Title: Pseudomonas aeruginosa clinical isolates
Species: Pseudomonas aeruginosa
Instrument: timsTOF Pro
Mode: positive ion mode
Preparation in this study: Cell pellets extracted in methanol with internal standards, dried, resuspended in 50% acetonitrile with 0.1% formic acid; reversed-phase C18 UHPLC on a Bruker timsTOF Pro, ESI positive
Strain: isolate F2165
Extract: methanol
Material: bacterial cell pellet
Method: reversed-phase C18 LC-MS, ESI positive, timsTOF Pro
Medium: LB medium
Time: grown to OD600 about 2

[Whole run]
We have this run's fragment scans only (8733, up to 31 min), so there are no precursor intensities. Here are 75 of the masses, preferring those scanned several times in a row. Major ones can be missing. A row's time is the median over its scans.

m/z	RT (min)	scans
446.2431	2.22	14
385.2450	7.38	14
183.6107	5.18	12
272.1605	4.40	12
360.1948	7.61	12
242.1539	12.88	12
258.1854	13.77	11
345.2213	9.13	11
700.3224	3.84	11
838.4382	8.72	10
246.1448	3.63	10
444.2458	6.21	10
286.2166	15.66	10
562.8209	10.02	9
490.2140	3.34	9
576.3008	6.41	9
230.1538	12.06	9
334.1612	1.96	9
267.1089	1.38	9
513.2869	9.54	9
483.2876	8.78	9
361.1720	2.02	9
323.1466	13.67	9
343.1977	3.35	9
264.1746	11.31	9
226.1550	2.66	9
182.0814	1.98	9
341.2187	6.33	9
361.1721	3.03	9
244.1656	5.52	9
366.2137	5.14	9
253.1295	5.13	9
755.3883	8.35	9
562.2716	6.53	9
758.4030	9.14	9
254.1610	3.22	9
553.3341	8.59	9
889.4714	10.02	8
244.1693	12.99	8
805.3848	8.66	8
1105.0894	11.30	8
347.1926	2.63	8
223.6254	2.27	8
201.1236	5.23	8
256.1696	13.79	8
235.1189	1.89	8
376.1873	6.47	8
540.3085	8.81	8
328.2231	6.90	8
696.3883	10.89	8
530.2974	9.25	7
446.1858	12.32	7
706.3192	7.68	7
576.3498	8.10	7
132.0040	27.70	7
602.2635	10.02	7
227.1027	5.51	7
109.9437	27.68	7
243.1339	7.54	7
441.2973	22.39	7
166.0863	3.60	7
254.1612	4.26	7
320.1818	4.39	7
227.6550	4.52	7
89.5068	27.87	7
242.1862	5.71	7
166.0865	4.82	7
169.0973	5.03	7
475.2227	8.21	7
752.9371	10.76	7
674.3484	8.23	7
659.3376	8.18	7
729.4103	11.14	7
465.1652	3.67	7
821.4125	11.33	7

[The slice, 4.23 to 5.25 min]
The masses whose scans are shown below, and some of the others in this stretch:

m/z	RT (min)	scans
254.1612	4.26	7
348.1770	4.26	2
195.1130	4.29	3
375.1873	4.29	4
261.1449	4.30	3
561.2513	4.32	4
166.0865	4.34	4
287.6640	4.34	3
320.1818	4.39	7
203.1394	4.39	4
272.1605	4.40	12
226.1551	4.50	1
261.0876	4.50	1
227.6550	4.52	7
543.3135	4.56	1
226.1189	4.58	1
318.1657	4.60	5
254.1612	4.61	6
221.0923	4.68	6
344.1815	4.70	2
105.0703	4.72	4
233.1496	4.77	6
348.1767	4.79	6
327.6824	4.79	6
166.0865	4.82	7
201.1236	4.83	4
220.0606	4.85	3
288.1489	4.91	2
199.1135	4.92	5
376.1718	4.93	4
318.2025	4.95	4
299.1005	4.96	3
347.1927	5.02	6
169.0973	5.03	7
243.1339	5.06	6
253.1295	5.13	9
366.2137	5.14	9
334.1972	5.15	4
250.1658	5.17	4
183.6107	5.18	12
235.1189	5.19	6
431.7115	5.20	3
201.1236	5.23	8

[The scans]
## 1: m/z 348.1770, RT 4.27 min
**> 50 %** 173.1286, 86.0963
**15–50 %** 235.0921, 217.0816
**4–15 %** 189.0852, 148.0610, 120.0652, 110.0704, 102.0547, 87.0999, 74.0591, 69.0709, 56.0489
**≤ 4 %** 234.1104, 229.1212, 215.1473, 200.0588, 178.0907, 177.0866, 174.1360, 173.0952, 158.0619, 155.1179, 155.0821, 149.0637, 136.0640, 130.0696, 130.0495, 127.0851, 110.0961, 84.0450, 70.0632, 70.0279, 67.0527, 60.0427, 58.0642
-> Likely formula C14H25N3O7 ([M+H]+, ion C14H26N3O7+).
Peaks: 56.0489 C3H6N+; 69.0709 C5H9+; 86.0963 C5H12N+; 102.0547 C4H8NO2+; 110.0704 C5H8N3+; 120.0652 C4H10NO3+; 148.0610 C5H10NO4+; 173.1286 C8H17N2O2+; 217.0816 C8H13N2O5+; 235.0921 C8H15N2O6+

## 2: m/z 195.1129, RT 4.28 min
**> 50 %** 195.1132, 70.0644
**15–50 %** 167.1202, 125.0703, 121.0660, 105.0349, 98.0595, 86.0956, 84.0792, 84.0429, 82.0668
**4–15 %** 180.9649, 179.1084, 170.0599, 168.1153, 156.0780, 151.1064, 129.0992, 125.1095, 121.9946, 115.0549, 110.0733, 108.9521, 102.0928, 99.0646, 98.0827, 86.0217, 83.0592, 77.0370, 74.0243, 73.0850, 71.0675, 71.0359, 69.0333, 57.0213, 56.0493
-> The ion is C10H15N2O2+. May be an in-source fragment.

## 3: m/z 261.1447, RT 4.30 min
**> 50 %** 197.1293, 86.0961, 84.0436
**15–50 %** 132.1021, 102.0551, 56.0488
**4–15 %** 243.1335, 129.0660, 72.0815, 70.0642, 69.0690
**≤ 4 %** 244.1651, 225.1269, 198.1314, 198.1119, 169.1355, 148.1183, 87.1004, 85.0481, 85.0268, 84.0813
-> Likely formula C11H20N2O5 ([M+H]+, ion C11H21N2O5+). Class: Carboxylic acids and derivatives.
Peaks: 56.0488 C3H6N+; 69.0690 C5H9+; 72.0815 C4H10N+; 84.0436 C4H6NO+; 86.0961 C5H12N+; 102.0551 C4H8NO2+; 129.0660 C5H9N2O2+; 132.1021 C6H14NO2+; 197.1293 C10H17N2O2+ (loss of CH2O2 + H2O); 243.1335 C11H19N2O4+ (loss of H2O)
Structure candidates for C11H20N2O5 [M+H]+, most likely first: glutamylisoleucine, CCC(C)C(NC(=O)C(N)CCC(=O)O)C(=O)O, p=0.42; Glu-Leu, CC(C)CC(NC(=O)C(N)CCC(=O)O)C(=O)O, p=0.03; gamma-Glu-Ile, CCC(C)C(NC(=O)CCC(N)C(=O)O)C(=O)O, p=0.03; not listed, p=0.52

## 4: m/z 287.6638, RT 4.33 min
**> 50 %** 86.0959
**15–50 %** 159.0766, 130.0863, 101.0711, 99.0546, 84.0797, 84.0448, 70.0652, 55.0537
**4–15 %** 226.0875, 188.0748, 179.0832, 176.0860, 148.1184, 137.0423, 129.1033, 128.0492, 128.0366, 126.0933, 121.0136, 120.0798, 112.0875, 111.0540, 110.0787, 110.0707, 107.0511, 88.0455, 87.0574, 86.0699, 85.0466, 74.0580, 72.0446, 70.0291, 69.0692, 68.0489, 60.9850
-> Small ions: 86.0959 C5H12N+, 84.0448 C4H6NO+, 72.0446 C3H6NO+, 70.0652 C4H8N+, 70.0291 C3H4NO+, 69.0692 C5H9+, 68.0489 C4H6N+, 55.0537 C4H7+. Possible markers: 86.0959 (leucine or isoleucine immonium), 84.0448 (glutamate or glutamine fragment), 70.0652 (proline immonium).

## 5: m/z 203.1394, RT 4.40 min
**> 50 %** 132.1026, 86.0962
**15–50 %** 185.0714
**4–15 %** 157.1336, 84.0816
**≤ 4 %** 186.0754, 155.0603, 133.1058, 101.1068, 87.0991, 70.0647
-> [M+H]+ of C9H18N2O3; a weak lead is Ala-Leu, CC(C)CC(NC(=O)C(C)N)C(=O)O or something close to it. Class: Carboxylic acids and derivatives.
Peaks: 84.0816 C5H10N+; 86.0962 C5H12N+; 132.1026 C6H14NO2+ (loss of C3H5NO); 157.1336 C8H17N2O+ (loss of CH2O2)

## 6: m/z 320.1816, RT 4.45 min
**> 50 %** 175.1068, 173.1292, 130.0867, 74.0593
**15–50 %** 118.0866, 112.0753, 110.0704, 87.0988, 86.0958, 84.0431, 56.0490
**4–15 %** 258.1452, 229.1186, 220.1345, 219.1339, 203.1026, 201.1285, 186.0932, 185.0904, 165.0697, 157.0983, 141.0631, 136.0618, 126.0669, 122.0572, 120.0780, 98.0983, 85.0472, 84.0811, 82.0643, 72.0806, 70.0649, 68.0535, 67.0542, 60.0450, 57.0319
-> [M+H]+ of C13H25N3O6; a weak lead is Thr-Thr-Val, CC(C)C(NC(=O)C(NC(=O)C(N)C(C)O)C(C)O)C(=O)O or something close to it.
Peaks: 56.0490 C3H6N+; 60.0450 C2H6NO+; 67.0542 C5H7+; 70.0649 C4H8N+; 72.0806 C4H10N+; 74.0593 C3H8NO+; 82.0643 C5H8N+; 84.0811 C5H10N+; 86.0958 C5H12N+; 110.0704 C5H8N3+; 112.0753 C6H10NO+; 118.0866 C5H12NO2+; 126.0669 C5H8N3O+; 130.0867 C6H12NO2+; 157.0983 C7H13N2O2+; 173.1292 C8H17N2O2+; 203.1026 C8H15N2O4+; 219.1339 C9H19N2O4+; 229.1186 C10H17N2O4+ (loss of C3H9NO2); 258.1452 C11H20N3O4+ (loss of C2H6O2)

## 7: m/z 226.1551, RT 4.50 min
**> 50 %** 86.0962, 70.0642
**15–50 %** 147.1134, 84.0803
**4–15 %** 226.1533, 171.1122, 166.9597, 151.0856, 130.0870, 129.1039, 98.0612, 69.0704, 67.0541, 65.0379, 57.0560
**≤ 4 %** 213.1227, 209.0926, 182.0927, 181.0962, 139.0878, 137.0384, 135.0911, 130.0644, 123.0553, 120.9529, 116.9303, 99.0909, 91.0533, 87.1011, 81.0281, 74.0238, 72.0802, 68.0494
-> The ion is C11H20N3O2+. Class: Carboxylic acids and derivatives.
Peaks: 65.0379 C5H5+; 67.0541 C5H7+; 69.0704 C5H9+; 84.0803 C5H10N+; 86.0962 C5H12N+; 130.0870 C6H12NO2+ (loss of C5H8N2); 147.1134 C6H15N2O2+ (loss of C5H5N); 171.1122 C8H15N2O2+ (loss of C3H5N); 226.1533 C11H20N3O2+ precursor

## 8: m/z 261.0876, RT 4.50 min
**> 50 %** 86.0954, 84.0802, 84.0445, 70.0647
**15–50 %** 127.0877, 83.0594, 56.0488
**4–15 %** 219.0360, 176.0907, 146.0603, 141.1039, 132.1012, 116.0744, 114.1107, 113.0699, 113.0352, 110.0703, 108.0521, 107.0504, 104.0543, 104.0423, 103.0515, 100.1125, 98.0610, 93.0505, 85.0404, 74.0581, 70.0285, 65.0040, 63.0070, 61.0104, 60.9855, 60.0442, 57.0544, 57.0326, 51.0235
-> Ion formula probably C13H13N2O4+. Another ion of the same compound would help confirm this.
Peaks: 51.0235 C4H3+; 56.0488 C3H6N+; 57.0326 C3H5O+; 60.0442 C2H6NO+; 63.0070 CH3O3+; 70.0285 C3H4NO+; 70.0647 C4H8N+; 84.0445 C4H6NO+; 85.0404 C3H5N2O+; 98.0610 C5H8NO+; 113.0352 C4H5N2O2+; 146.0603 C9H8NO+

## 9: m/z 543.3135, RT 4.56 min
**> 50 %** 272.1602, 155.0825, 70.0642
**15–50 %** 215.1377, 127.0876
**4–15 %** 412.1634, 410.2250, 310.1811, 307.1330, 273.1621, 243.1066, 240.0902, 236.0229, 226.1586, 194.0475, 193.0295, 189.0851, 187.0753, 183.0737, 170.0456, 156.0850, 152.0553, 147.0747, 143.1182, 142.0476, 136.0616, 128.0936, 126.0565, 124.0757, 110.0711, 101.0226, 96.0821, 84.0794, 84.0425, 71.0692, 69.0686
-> The ion at 272.1602 would be the monomer if this is a proton-bound dimer. Small ions: 124.0757 C7H10NO+, 110.0711 C5H8N3+.

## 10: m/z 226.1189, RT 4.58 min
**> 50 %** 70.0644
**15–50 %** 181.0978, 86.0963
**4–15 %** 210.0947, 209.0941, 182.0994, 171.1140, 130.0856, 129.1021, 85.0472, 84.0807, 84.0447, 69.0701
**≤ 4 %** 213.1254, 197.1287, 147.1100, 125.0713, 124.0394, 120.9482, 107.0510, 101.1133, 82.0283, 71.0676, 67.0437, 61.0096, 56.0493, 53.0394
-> Ion formula probably C10H16N3O3+. Another ion of the same compound would help confirm this.
Peaks: 69.0701 C5H9+; 70.0644 C4H8N+; 84.0447 C4H6NO+; 84.0807 C5H10N+; 86.0963 C5H12N+; 129.1021 C6H13N2O+ (loss of C4H3NO2); 130.0856 C6H12NO2+ (loss of C4H4N2O); 171.1140 C8H15N2O2+ (loss of C2HNO); 181.0978 C9H13N2O2+ (loss of CH3NO)

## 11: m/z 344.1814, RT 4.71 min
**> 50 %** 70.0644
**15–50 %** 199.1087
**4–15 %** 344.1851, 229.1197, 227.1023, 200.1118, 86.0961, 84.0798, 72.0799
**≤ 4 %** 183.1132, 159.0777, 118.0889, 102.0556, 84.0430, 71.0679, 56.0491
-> [M+H]+ of C15H25N3O6; a weak lead is Pro-Glu-Val, CC(C)C(NC(=O)C(CCC(=O)O)NC(=O)C1CCCN1)C(=O)O or something close to it.
Peaks: 70.0644 C4H8N+; 72.0799 C4H10N+; 86.0961 C5H12N+; 199.1087 C9H15N2O3+; 227.1023 C10H15N2O4+; 344.1851 C15H26N3O6+ precursor
Structure candidates for C15H25N3O6 [M+H]+, most likely first: Pro-Glu-Val, CC(C)C(NC(=O)C(CCC(=O)O)NC(=O)C1CCCN1)C(=O)O, p=0.45; not listed, p=0.55

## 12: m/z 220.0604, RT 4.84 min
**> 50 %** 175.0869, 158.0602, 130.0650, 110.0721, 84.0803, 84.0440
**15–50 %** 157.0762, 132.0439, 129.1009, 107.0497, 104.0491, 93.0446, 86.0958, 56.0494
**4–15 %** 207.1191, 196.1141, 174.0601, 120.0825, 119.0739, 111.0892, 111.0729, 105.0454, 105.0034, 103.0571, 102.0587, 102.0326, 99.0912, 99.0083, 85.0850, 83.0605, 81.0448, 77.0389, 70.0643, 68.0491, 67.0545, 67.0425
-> The ion is C11H10NO4+. Another ion of the same compound would help confirm this.

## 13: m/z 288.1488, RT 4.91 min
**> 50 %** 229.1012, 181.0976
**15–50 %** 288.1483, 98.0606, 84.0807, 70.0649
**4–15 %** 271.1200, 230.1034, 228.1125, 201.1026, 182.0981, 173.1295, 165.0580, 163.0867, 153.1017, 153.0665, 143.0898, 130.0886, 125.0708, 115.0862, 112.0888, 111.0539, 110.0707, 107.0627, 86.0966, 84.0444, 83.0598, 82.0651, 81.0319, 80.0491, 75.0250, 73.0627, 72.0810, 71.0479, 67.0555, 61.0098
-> Likely formula C11H21N5O2S ([M+H]+, ion C11H22N5O2S+).
Peaks: 61.0098 C2H5S+; 70.0649 C4H8N+; 72.0810 C4H10N+; 80.0491 C5H6N+; 82.0651 C5H8N+; 83.0598 C4H7N2+; 84.0444 C4H6NO+; 84.0807 C5H10N+; 86.0966 C5H12N+; 98.0606 C5H8NO+; 110.0707 C5H8N3+; 115.0862 C5H11N2O+; 125.0708 C6H9N2O+; 143.0898 C8H15S+; 153.0665 C7H9N2O2+; 153.1017 C8H13N2O+; 163.0867 C9H11N2O+; 173.1295 C8H17N2O2+; 181.0976 C9H13N2O2+; 229.1012 C10H17N2O2S+ (loss of CH5N3); 288.1483 C11H22N5O2S+ precursor
Structure candidates for C11H21N5O2S [M+H]+, most likely first: CSCCC1NC(=O)C(CCCNC(=N)N)NC1=O (in silico), p=0.18; not listed, p=0.82

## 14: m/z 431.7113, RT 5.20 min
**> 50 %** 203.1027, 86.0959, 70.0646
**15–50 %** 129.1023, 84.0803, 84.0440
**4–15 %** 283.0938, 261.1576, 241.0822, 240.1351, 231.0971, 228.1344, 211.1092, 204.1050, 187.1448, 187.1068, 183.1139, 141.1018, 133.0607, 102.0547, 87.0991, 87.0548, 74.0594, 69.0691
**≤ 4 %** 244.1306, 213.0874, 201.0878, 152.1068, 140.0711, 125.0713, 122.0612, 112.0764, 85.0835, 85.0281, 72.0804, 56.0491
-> Small ions: 129.1023 C6H13N2O+, 102.0547 C4H8NO2+, 86.0959 C5H12N+, 84.0803 C5H10N+, 84.0440 C4H6NO+, 74.0594 C3H8NO+, 70.0646 C4H8N+. Possible markers: 86.0959 (leucine or isoleucine immonium), 84.0803 (lysine or pipecolate immonium), 84.0440 (glutamate or glutamine fragment).

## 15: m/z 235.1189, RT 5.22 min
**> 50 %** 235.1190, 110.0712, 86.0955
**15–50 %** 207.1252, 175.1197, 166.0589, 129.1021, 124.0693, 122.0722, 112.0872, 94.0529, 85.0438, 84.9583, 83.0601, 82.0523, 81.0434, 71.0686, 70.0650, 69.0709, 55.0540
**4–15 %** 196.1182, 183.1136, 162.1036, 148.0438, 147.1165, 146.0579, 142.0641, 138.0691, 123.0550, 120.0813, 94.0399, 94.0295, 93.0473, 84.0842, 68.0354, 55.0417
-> Tentatively Cyclo(his-pro), O=C1C(Cc2cnc[nH]2)N=C(O)C2CCCN12 (C11H14N4O2, [M+H]+). Class: Carboxylic acids and derivatives.
Peaks: 55.0540 C4H7+; 69.0709 C5H9+; 70.0650 C4H8N+; 83.0601 C4H7N2+; 94.0295 C5H4NO+; 94.0399 C4H4N3+; 94.0529 C5H6N2+•; 110.0712 C5H8N3+; 112.0872 C5H10N3+; 120.0813 C8H10N+; 122.0722 C6H8N3+; 123.0550 C6H7N2O+; 162.1036 C9H12N3+ (loss of C2H3NO2); 207.1252 C10H15N4O+ (loss of CO); 235.1190 C11H15N4O2+ precursor
Structure candidates for C11H14N4O2 [M+H]+, most likely first: Cyclo(his-pro), O=C1C(Cc2cnc[nH]2)N=C(O)C2CCCN12, p=0.61; not listed, p=0.39

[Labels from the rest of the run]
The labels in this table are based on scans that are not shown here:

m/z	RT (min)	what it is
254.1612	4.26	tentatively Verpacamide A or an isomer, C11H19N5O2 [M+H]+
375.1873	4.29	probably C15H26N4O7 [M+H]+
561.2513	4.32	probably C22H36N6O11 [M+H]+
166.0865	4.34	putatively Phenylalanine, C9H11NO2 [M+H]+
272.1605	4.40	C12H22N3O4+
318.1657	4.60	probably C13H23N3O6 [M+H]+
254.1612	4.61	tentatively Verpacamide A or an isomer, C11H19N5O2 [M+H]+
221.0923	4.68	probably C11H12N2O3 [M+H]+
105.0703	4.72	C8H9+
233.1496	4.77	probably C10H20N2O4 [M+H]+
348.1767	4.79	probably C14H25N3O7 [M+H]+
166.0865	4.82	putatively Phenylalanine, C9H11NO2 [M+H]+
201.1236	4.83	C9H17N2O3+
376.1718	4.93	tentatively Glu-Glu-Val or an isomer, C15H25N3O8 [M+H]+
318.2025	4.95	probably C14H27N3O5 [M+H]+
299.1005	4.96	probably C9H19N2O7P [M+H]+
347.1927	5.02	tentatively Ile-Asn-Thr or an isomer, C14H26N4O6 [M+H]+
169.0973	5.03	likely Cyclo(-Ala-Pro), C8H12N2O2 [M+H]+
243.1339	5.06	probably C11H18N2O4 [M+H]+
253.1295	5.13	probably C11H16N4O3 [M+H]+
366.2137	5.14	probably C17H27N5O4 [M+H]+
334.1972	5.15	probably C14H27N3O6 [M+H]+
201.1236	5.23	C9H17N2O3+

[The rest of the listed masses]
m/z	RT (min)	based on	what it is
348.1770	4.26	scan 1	probably C14H25N3O7 [M+H]+
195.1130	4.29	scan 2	probably C10H15N2O2+
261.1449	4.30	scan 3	probably C11H20N2O5 [M+H]+
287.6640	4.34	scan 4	unknown
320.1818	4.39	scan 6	tentatively Thr-Thr-Val or an isomer, C13H25N3O6 [M+H]+
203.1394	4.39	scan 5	tentatively Ala-Leu or an isomer, C9H18N2O3 [M+H]+
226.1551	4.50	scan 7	C11H20N3O2+
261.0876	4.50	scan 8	tentatively C13H13N2O4+
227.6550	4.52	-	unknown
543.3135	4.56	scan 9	unknown
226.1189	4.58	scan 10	tentatively C10H16N3O3+
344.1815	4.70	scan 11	tentatively Pro-Glu-Val or an isomer, C15H25N3O6 [M+H]+
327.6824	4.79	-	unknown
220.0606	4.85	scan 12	probably C11H10NO4+
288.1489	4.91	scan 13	probably C11H21N5O2S [M+H]+
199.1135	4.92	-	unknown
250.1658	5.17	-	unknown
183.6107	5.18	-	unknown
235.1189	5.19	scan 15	tentatively Cyclo(his-pro), C11H14N4O2 [M+H]+
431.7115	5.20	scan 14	unknown